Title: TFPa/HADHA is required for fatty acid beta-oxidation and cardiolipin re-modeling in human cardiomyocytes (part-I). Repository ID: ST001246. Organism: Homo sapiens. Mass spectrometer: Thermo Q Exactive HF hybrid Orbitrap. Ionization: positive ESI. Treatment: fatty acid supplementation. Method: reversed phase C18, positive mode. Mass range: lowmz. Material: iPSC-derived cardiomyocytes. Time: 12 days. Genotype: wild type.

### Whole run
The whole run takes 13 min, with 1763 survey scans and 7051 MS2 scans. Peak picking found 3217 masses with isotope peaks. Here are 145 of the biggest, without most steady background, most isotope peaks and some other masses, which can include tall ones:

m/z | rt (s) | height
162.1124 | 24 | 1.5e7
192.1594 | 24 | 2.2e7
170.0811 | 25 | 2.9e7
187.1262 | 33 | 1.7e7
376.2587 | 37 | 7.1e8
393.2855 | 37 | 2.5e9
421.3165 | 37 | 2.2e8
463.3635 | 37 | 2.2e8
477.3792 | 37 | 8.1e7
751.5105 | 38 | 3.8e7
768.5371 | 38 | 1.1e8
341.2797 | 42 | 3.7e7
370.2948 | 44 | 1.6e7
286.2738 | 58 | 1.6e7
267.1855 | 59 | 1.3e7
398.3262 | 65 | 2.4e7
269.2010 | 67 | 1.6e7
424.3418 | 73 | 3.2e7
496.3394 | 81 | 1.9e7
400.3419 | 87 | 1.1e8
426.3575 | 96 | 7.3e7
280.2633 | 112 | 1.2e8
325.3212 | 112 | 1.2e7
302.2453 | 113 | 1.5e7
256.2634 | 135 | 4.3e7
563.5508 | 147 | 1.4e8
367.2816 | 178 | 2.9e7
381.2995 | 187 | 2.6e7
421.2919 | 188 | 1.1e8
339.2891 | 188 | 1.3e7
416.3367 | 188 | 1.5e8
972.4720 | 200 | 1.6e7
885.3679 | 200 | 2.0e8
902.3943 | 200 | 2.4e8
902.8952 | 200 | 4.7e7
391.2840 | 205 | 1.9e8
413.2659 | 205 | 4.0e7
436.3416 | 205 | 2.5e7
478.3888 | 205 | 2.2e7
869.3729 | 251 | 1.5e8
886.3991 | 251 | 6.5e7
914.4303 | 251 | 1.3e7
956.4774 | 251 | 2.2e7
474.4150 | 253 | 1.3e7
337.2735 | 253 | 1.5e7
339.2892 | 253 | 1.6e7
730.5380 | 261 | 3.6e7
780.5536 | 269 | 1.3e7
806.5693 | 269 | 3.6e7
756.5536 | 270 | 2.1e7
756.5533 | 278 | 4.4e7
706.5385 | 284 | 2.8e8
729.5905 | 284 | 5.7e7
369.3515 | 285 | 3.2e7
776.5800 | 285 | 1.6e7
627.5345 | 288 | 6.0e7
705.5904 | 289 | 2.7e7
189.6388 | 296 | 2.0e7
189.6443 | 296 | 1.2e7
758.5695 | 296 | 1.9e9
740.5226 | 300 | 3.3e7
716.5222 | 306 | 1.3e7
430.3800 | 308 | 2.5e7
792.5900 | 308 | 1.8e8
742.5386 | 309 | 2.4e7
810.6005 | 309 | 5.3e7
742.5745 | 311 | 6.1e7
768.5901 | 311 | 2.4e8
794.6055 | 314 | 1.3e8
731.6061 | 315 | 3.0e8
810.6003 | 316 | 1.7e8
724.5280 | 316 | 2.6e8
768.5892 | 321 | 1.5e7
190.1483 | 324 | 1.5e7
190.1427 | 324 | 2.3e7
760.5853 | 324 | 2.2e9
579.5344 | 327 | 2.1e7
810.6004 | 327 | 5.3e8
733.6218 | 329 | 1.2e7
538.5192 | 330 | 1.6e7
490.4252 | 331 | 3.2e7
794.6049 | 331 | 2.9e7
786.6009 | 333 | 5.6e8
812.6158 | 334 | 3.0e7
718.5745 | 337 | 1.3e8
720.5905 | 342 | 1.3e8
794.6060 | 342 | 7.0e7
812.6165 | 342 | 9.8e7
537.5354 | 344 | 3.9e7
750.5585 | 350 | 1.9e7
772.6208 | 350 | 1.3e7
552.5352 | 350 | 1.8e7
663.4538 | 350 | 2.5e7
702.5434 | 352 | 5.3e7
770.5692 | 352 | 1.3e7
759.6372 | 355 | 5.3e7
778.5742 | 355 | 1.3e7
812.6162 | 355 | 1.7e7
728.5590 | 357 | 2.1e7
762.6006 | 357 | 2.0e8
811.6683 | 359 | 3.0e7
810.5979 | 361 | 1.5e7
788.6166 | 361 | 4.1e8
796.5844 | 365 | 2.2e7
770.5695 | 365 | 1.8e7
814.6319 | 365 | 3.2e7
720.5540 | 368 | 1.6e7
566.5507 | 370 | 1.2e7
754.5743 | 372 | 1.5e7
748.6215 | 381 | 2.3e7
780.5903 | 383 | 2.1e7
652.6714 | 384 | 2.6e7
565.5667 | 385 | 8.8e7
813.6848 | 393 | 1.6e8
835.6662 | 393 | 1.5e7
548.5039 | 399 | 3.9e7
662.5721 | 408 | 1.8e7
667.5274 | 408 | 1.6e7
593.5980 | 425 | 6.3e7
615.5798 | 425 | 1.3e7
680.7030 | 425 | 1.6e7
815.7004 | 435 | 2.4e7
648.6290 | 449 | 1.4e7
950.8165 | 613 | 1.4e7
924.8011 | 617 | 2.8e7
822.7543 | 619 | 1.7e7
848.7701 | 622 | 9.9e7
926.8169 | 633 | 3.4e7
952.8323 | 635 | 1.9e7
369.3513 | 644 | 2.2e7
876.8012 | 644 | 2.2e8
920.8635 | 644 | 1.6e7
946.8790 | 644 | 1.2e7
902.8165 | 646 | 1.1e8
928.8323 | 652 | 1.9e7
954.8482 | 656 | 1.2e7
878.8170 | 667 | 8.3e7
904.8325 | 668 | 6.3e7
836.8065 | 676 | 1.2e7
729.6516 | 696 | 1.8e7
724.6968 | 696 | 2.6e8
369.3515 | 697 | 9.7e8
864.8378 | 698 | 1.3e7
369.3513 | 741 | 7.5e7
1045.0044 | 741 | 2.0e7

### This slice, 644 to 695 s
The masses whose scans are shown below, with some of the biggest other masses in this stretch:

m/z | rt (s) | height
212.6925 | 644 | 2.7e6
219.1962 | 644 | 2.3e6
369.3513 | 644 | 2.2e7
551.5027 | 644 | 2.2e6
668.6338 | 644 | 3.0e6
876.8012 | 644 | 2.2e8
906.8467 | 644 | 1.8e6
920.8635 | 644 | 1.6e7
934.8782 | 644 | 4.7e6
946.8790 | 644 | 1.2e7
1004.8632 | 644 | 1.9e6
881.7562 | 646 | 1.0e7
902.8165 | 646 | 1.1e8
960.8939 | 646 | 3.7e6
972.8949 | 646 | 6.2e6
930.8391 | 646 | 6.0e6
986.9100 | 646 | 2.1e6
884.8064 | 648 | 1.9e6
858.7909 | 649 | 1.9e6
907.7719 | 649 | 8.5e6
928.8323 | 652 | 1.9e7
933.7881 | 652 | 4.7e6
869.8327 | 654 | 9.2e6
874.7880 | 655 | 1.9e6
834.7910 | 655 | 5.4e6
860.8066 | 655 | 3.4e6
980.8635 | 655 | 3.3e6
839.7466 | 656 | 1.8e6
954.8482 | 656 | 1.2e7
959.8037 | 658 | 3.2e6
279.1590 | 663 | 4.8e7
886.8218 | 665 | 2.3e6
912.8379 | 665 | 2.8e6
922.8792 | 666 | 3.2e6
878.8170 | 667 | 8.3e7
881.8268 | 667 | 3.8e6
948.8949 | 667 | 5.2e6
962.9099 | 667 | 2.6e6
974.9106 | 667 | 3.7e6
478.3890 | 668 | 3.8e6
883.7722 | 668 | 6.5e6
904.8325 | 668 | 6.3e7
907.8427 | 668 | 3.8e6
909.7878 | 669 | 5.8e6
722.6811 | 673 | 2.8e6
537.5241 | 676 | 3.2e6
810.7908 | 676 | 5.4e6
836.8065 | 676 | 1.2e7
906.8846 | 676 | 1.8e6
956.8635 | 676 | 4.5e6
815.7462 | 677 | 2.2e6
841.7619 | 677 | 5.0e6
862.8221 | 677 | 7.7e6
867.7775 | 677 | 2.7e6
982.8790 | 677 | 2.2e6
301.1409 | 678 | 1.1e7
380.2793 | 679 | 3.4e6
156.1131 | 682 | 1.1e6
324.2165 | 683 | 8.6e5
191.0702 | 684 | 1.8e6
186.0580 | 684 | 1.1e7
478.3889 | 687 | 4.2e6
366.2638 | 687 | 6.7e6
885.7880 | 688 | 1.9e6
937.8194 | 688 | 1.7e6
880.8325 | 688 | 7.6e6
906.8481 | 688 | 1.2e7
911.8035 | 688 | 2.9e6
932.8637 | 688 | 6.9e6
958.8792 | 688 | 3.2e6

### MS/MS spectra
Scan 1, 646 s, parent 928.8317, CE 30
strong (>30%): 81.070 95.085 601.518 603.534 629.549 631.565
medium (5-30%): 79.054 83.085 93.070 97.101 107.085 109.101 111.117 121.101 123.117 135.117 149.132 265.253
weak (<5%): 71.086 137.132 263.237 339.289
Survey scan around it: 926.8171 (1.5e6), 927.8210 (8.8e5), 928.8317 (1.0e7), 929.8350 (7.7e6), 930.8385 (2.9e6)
Level 3: TG 56:4 | C59H106O6 | [M+NH4]+.
Annotated peaks: 631.565: C41H75O4+; 629.549: C41H73O4+; 603.534: C39H71O4+; 601.518: C39H69O4+; 339.289: C21H39O3+; 265.253: C18H33O+; 149.132: C11H17+; 137.132: C10H17+; 135.117: C10H15+; 123.117: C9H15+; 121.101: C9H13+; 111.117: C8H15+; 109.101: C8H13+; 107.085: C8H11+; 97.101: C7H13+; 95.085: C7H11+; 93.070: C7H9+; 83.085: C6H11+; 81.070: C6H9+; 79.054: C6H7+; 71.086: C5H11+

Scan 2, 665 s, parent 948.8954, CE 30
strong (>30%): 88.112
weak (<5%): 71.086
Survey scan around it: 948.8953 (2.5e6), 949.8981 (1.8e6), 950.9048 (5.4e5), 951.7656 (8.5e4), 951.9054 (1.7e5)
Best ion formula, uncertain: C60H118NO6+. Estimated probability 0.89.
Annotated peaks: 71.086: C5H11+

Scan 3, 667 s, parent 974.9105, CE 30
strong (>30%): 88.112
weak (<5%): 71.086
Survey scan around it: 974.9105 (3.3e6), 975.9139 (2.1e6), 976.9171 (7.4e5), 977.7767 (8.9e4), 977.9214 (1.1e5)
Best ion formula, uncertain: C62H120NO6+. Estimated probability 0.82.

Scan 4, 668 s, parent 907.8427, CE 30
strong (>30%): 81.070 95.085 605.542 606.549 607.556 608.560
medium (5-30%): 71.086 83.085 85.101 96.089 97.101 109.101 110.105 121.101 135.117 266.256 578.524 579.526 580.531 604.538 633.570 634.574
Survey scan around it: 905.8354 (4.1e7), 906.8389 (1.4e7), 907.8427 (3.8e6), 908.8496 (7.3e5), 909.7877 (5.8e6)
Ion formula C56H111N2O6+; adduct and structure open. Another ion of the same compound would help confirm this. Estimated probability 0.97.
Annotated peaks: 633.570: C40H75NO4+•; 608.560: C38H74NO4+; 580.531: C36H70NO4+; 135.117: C10H15+; 121.101: C9H13+; 109.101: C8H13+; 97.101: C7H13+; 95.085: C7H11+; 85.101: C6H13+; 83.085: C6H11+; 81.070: C6H9+; 71.086: C5H11+

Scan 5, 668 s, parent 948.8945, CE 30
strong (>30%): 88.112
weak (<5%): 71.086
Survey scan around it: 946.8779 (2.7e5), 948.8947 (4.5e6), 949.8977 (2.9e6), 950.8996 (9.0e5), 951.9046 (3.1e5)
Best ion formula, uncertain: C60H118NO6+. Estimated probability 0.89.

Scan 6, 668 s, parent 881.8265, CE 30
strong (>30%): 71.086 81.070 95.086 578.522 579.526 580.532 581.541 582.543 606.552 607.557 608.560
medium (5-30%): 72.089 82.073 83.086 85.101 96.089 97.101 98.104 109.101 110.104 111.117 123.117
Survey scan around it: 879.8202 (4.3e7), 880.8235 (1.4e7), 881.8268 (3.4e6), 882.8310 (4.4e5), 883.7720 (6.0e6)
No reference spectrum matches. No formula scored well. Fragments with one fitting formula: 123.117 C9H15+, 111.117 C8H15+, 109.101 C8H13+, 97.101 C7H13+, 95.086 C7H11+, 85.101 C6H13+, 83.086 C6H11+, 81.070 C6H9+, 71.086 C5H11+.

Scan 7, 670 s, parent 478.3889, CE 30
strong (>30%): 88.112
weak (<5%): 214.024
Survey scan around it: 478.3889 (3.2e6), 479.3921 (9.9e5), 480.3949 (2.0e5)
Ion formula C29H52NO4+; adduct and structure open. Estimated probability 0.93. Likely class: Steroids and steroid derivatives.
Annotated peaks: 88.112: C5H14N+

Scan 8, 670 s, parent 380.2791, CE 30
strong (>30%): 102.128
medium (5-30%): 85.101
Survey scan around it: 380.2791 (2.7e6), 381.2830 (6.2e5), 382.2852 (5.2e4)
Best ion formula, uncertain: C22H38NO4+. Estimated probability 0.82.
Annotated peaks: 102.128: C6H16N+; 85.101: C6H13+

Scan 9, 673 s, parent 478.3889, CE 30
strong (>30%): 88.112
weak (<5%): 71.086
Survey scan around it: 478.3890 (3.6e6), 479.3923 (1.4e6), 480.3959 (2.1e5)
Best ion formula, uncertain: C29H52NO4+. Estimated probability 0.81.
Annotated peaks: 88.112: C5H14N+

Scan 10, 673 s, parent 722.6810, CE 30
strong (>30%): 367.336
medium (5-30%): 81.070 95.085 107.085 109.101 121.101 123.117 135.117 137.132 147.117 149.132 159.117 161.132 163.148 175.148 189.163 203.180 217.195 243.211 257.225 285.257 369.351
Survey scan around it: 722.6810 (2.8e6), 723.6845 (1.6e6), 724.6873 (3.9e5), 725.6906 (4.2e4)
Tentatively the lipid CE 22:2 (C49H84O2, [M+NH4]+). Estimated probability 0.96.
Annotated peaks: 369.351: C27H45+; 367.336: C27H43+; 285.257: C21H33+; 243.211: C18H27+; 217.195: C16H25+; 203.180: C15H23+; 189.163: C14H21+; 175.148: C13H19+; 163.148: C12H19+; 161.132: C12H17+; 159.117: C12H15+; 149.132: C11H17+; 147.117: C11H15+; 137.132: C10H17+; 135.117: C10H15+; 123.117: C9H15+; 121.101: C9H13+; 109.101: C8H13+; 107.085: C8H11+; 95.085: C7H11+; 81.070: C6H9+

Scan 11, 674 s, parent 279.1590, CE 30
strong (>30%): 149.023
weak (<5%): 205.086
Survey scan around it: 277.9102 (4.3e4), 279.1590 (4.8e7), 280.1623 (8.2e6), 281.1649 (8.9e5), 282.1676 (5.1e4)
Tentatively Dibutyl phthalate, CCCCOC(=O)c1ccccc1C(=O)OCCCC or a related isomer (C16H22O4, [M+H]+). Estimated probability 0.60. Likely class: Benzene and substituted derivatives.
Annotated peaks: 149.023: C8H5O3+ (loss of C8H18O)
Chance of each structure for C16H22O4 [M+H]+: Dibutyl phthalate, CCCCOC(=O)c1ccccc1C(=O)OCCCC: 0.44; Diisobutyl phthalate, CC(C)COC(=O)c1ccccc1C(=O)OCC(C)C: 0.06; Octyl hydrogen phthalate, CCCCCCCCOC(=O)c1ccccc1C(=O)O: 0.05; not listed: 0.45

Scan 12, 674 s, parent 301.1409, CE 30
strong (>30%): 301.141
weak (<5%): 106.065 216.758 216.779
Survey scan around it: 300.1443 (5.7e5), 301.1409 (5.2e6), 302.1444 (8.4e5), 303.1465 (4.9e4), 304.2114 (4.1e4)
Ion formula C16H22NaO4+; adduct and structure open. This scan alone may not settle the call.

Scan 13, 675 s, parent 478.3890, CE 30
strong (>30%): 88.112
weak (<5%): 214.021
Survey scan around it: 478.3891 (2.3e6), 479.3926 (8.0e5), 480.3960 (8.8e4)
Best ion formula, uncertain: C29H52NO4+. Estimated probability 0.84. Likely class: Steroids and steroid derivatives.
Annotated peaks: 88.112: C5H14N+

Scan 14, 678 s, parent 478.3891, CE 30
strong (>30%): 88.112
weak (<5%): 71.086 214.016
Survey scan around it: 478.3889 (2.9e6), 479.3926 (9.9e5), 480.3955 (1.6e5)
Best ion formula, uncertain: C29H52NO4+. Estimated probability 0.84. Likely class: Steroids and steroid derivatives.
Annotated peaks: 88.112: C5H14N+

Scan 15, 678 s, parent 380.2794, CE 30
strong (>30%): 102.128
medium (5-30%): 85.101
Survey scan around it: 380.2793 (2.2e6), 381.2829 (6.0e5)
Best ion formula, uncertain: C22H38NO4+. Estimated probability 0.82.
Annotated peaks: 102.128: C6H16N+; 85.101: C6H13+

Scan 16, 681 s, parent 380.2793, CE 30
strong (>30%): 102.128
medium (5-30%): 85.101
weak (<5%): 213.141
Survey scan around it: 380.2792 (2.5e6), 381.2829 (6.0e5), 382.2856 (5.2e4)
Best ion formula, uncertain: C22H38NO4+. Estimated probability 0.82.
Annotated peaks: 102.128: C6H16N+; 85.101: C6H13+

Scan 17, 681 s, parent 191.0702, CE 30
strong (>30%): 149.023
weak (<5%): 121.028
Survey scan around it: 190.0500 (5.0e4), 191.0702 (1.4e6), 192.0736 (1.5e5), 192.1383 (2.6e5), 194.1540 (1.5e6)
Ion formula C11H11O3+; adduct and structure open. Estimated probability 0.99.
Annotated peaks: 149.023: C8H5O3+ (loss of C3H6)
Chance of each structure for C11H12O4 [M+H-H2O]+: 2-propoxycarbonylbenzoic acid, CCCOC(=O)c1ccccc1C(=O)O: 0.40; not listed: 0.60

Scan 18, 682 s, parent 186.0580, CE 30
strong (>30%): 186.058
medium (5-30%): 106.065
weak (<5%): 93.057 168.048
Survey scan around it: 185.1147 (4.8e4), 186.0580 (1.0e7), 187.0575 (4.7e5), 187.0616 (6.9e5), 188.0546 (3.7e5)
Best ion formula, uncertain: C8H12NO2S+. This spectrum alone may not be enough to confirm it. Estimated probability 0.74.
Annotated peaks: 186.058: C8H12NO2S+ (precursor); 168.048: C8H10NOS+ (loss of H2O); 106.065: C7H8N+ (loss of CH4O2S); 93.057: C6H7N+•

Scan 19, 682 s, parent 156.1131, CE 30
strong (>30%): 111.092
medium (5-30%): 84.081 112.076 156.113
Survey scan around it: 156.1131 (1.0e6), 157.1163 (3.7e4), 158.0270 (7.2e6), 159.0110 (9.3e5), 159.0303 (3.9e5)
Likely formula C7H13N3O ([M+H]+, ion C7H14N3O+). Estimated probability 0.71. Likely class: Carboxylic acids and derivatives.
Annotated peaks: 156.113: C7H14N3O+ (precursor); 112.076: C6H10NO+ (loss of CH4N2); 111.092: C6H11N2+ (loss of CH3NO); 84.081: C5H10N+ (loss of C2H4N2O)

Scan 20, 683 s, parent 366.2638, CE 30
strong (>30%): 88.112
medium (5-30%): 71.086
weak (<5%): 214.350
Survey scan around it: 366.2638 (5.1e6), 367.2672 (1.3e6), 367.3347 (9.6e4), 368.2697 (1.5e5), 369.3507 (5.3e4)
Best ion formula, uncertain: C21H36NO4+. Estimated probability 0.74.
Annotated peaks: 88.112: C5H14N+; 71.086: C5H11+

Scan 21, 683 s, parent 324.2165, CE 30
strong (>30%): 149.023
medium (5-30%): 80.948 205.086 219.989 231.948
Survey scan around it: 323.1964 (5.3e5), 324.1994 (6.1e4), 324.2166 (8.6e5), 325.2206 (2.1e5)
Best ion formula, uncertain: C18H30NO4+. Estimated probability 0.54.
Annotated peaks: 149.023: C8H5O3+

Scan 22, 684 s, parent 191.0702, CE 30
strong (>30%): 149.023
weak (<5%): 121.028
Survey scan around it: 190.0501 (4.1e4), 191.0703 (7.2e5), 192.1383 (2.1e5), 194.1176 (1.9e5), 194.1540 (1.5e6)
Ion formula C11H11O3+; adduct and structure open. Estimated probability 0.99.
Annotated peaks: 149.023: C8H5O3+ (loss of C3H6)
Chance of each structure for C11H12O4 [M+H-H2O]+: 2-propoxycarbonylbenzoic acid, CCCOC(=O)c1ccccc1C(=O)O: 0.40; not listed: 0.60

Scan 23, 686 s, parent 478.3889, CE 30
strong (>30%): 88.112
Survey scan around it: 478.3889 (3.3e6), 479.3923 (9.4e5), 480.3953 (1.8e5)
Best ion formula, uncertain: C29H52NO4+. Estimated probability 0.81.
Annotated peaks: 88.112: C5H14N+

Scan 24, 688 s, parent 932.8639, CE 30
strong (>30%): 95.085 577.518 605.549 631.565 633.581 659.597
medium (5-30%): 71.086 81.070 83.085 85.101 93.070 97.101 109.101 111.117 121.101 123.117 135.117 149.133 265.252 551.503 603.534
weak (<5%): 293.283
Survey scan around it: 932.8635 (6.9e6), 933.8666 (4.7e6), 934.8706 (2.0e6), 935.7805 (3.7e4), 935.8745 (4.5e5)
Level 3: TG 56:2 | C59H110O6 | [M+NH4]+.
Annotated peaks: 659.597: C43H79O4+; 633.581: C41H77O4+; 631.565: C41H75O4+; 605.549: C39H73O4+; 603.534: C39H71O4+; 577.518: C37H69O4+; 551.503: C35H67O4+; 293.283: C20H37O+; 265.252: C18H33O+; 149.133: C11H17+; 135.117: C10H15+; 123.117: C9H15+; 121.101: C9H13+; 111.117: C8H15+; 109.101: C8H13+; 97.101: C7H13+; 95.085: C7H11+; 93.070: C7H9+; 85.101: C6H13+; 83.085: C6H11+; 81.070: C6H9+; 71.086: C5H11+

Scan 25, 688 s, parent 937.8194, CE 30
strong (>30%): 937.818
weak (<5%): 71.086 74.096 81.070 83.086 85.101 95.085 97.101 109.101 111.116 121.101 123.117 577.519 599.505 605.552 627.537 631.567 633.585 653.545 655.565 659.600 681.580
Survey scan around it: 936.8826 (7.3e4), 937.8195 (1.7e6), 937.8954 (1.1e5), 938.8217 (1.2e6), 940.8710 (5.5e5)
Elutes with scan 24, and the two masses fit one molecule, C59H110O6, as [M+NH4]+ there and [M+Na]+ here. So this ion is probably C59H110NaO6+.
Annotated peaks: 937.818: C59H110NaO6+ (precursor); 681.580: C43H78NaO4+; 655.565: C43H75O4+; 631.567: C41H75O4+; 605.552: C39H73O4+; 577.519: C37H69O4+; 123.117: C9H15+; 121.101: C9H13+; 111.116: C8H15+; 109.101: C8H13+; 97.101: C7H13+; 95.085: C7H11+; 85.101: C6H13+; 83.086: C6H11+; 81.070: C6H9+; 71.086: C5H11+

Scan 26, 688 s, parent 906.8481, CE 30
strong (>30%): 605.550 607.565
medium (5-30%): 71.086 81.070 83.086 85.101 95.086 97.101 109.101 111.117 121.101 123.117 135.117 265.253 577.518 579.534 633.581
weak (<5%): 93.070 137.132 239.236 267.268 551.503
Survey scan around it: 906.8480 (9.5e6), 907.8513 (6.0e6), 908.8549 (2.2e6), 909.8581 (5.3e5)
Lipid: TG 54:1 (C57H108O6, [M+NH4]+).
Annotated peaks: 633.581: C41H77O4+; 607.565: C39H75O4+; 605.550: C39H73O4+; 579.534: C37H71O4+; 577.518: C37H69O4+; 551.503: C35H67O4+; 267.268: C18H35O+; 265.253: C18H33O+; 135.117: C10H15+; 123.117: C9H15+; 121.101: C9H13+; 111.117: C8H15+; 109.101: C8H13+; 97.101: C7H13+; 95.086: C7H11+; 85.101: C6H13+; 83.086: C6H11+; 81.070: C6H9+; 71.086: C5H11+

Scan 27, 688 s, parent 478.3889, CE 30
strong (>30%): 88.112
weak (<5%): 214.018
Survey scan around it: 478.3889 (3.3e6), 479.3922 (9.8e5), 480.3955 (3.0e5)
Ion formula C29H52NO4+; adduct and structure open. Estimated probability 0.92. Likely class: Steroids and steroid derivatives.
Annotated peaks: 88.112: C5H14N+

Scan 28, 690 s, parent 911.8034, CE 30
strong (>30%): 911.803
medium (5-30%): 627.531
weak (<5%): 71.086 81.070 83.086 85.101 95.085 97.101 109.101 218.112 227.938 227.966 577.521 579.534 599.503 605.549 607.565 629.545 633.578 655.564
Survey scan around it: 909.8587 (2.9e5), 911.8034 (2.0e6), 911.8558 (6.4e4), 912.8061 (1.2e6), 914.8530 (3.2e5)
Elutes with scan 26, and together they fit one molecule, C57H108O6, as [M+NH4]+ there and [M+Na]+ here. So this ion is probably C57H108NaO6+.
Annotated peaks: 911.803: C57H108NaO6+ (precursor); 655.564: C41H76NaO4+; 633.578: C39H78NaO4+; 627.531: C39H72NaO4+; 109.101: C8H13+; 97.101: C7H13+; 95.085: C7H11+; 85.101: C6H13+; 83.086: C6H11+; 81.070: C6H9+; 71.086: C5H11+

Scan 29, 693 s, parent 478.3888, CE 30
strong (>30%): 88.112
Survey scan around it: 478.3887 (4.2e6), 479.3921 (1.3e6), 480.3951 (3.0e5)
Ion formula C29H52NO4+; adduct and structure open. Estimated probability 0.93. Likely class: Steroids and steroid derivatives. This scan alone may not settle the call.
Annotated peaks: 88.112: C5H14N+

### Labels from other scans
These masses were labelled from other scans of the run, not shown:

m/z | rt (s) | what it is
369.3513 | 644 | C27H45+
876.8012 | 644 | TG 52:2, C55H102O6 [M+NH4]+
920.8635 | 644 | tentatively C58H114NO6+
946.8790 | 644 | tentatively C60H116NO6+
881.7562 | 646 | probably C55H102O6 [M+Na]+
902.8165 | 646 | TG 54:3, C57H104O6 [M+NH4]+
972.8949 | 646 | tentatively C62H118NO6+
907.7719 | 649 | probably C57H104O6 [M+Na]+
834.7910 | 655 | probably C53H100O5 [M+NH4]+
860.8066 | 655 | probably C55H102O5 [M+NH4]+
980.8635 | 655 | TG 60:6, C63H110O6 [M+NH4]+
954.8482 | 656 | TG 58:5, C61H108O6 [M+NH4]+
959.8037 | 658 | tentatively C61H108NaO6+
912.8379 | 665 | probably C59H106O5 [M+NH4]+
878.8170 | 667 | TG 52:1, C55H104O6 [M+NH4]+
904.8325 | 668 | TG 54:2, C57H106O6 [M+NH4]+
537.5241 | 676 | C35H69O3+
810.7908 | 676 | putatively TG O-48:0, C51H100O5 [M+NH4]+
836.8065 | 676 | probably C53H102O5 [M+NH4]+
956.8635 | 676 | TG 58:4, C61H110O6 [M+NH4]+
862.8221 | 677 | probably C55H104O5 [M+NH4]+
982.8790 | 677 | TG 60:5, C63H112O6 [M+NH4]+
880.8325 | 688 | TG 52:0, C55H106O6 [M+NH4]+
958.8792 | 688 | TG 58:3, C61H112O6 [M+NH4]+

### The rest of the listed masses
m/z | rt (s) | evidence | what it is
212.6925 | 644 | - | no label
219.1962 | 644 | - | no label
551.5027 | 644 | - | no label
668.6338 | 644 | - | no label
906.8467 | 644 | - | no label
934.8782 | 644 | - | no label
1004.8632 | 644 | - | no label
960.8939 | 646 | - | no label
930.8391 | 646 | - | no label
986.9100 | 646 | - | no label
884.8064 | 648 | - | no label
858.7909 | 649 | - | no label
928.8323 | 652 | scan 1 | TG 56:4, C59H106O6 [M+NH4]+
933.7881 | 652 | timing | probably [M+Na]+ of the molecule that gives 928.8323 (TG 56:4)
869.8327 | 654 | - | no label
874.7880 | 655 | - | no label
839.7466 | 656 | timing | probably [M+Na]+ of the molecule that gives 834.7910 (C53H100O5)
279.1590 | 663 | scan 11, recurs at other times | tentatively Dibutyl phthalate or an isomer, C16H22O4 [M+H]+, usually a lab contaminant (perhaps background, or a peak's tail)
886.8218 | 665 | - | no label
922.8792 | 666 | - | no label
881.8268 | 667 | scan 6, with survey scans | probably an isotope peak of 878.8170
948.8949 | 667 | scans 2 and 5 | tentatively C60H118NO6+
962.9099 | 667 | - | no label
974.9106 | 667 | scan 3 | tentatively C62H120NO6+
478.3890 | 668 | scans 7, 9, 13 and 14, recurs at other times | C29H52NO4+ (perhaps background, or a peak's tail)
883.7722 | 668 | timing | probably [M+Na]+ of the molecule that gives 878.8170 (TG 52:1)
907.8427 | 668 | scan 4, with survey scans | probably an isotope peak of 904.8325, and not the ion that its scan alone suggests
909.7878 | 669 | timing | probably [M+Na]+ of the molecule that gives 904.8325 (TG 54:2)
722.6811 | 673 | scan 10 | tentatively CE 22:2, C49H84O2 [M+NH4]+
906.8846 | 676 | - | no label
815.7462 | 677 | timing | probably [M+Na]+ of the molecule that gives 810.7908 (putatively TG O-48:0)
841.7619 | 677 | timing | probably [M+Na]+ of the molecule that gives 836.8065 (C53H102O5)
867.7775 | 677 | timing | probably [M+Na]+ of the molecule that gives 862.8221 (C55H104O5)
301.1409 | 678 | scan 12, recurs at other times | probably C16H22NaO4+ (perhaps background, or a peak's tail)
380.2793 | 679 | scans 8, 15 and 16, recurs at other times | tentatively C22H38NO4+ (perhaps background, or a peak's tail)
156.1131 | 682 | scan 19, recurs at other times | probably C7H13N3O [M+H]+ (perhaps background, or a peak's tail)
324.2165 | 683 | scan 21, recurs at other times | tentatively C18H30NO4+ (perhaps background, or a peak's tail)
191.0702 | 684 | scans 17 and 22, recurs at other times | C11H11O3+ (perhaps background, or a peak's tail)
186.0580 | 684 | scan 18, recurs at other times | tentatively C8H12NO2S+ (perhaps background, or a peak's tail)
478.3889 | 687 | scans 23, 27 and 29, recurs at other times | tentatively C29H52NO4+ (perhaps background, or a peak's tail)
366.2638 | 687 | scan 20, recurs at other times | tentatively C21H36NO4+ (perhaps background, or a peak's tail)
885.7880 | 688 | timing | probably [M+Na]+ of the molecule that gives 880.8325 (TG 52:0)
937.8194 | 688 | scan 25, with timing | probably [M+Na]+ of the molecule that gives 932.8637 (TG 56:2)
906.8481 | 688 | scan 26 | TG 54:1, C57H108O6 [M+NH4]+
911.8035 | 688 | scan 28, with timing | probably [M+Na]+ of the molecule that gives 906.8481 (TG 54:1)
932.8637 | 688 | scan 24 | TG 56:2, C59H110O6 [M+NH4]+

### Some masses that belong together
- At 652 s, 2 masses probably come from one molecule, TG 56:4 (C59H106O6): 928.8323 [M+NH4]+ and 933.7881 [M+Na]+.
- At 655 s, 2 masses probably come from one molecule, C53H100O5: 834.7910 [M+NH4]+ and 839.7466 [M+Na]+.
- At 667 s, 2 masses probably come from one molecule, TG 52:1 (C55H104O6): 878.8170 [M+NH4]+ and 883.7722 [M+Na]+.
- At 668 s, 2 masses probably come from one molecule, TG 54:2 (C57H106O6): 904.8325 [M+NH4]+ and 909.7878 [M+Na]+.
- At 676 s, 2 masses probably come from one molecule, putatively TG O-48:0 (C51H100O5): 810.7908 [M+NH4]+ and 815.7462 [M+Na]+.
- At 676 s, 2 masses probably come from one molecule, C53H102O5: 836.8065 [M+NH4]+ and 841.7619 [M+Na]+.
- At 677 s, 2 masses probably come from one molecule, C55H104O5: 862.8221 [M+NH4]+ and 867.7775 [M+Na]+.
- At 688 s, 2 masses probably come from one molecule, TG 54:1 (C57H108O6): 906.8481 [M+NH4]+ and 911.8035 [M+Na]+.
- At 688 s, 2 masses probably come from one molecule, TG 56:2 (C59H110O6): 932.8637 [M+NH4]+ and 937.8194 [M+Na]+.
- At 688 s, 2 masses probably come from one molecule, TG 52:0 (C55H106O6): 880.8325 [M+NH4]+ and 885.7880 [M+Na]+.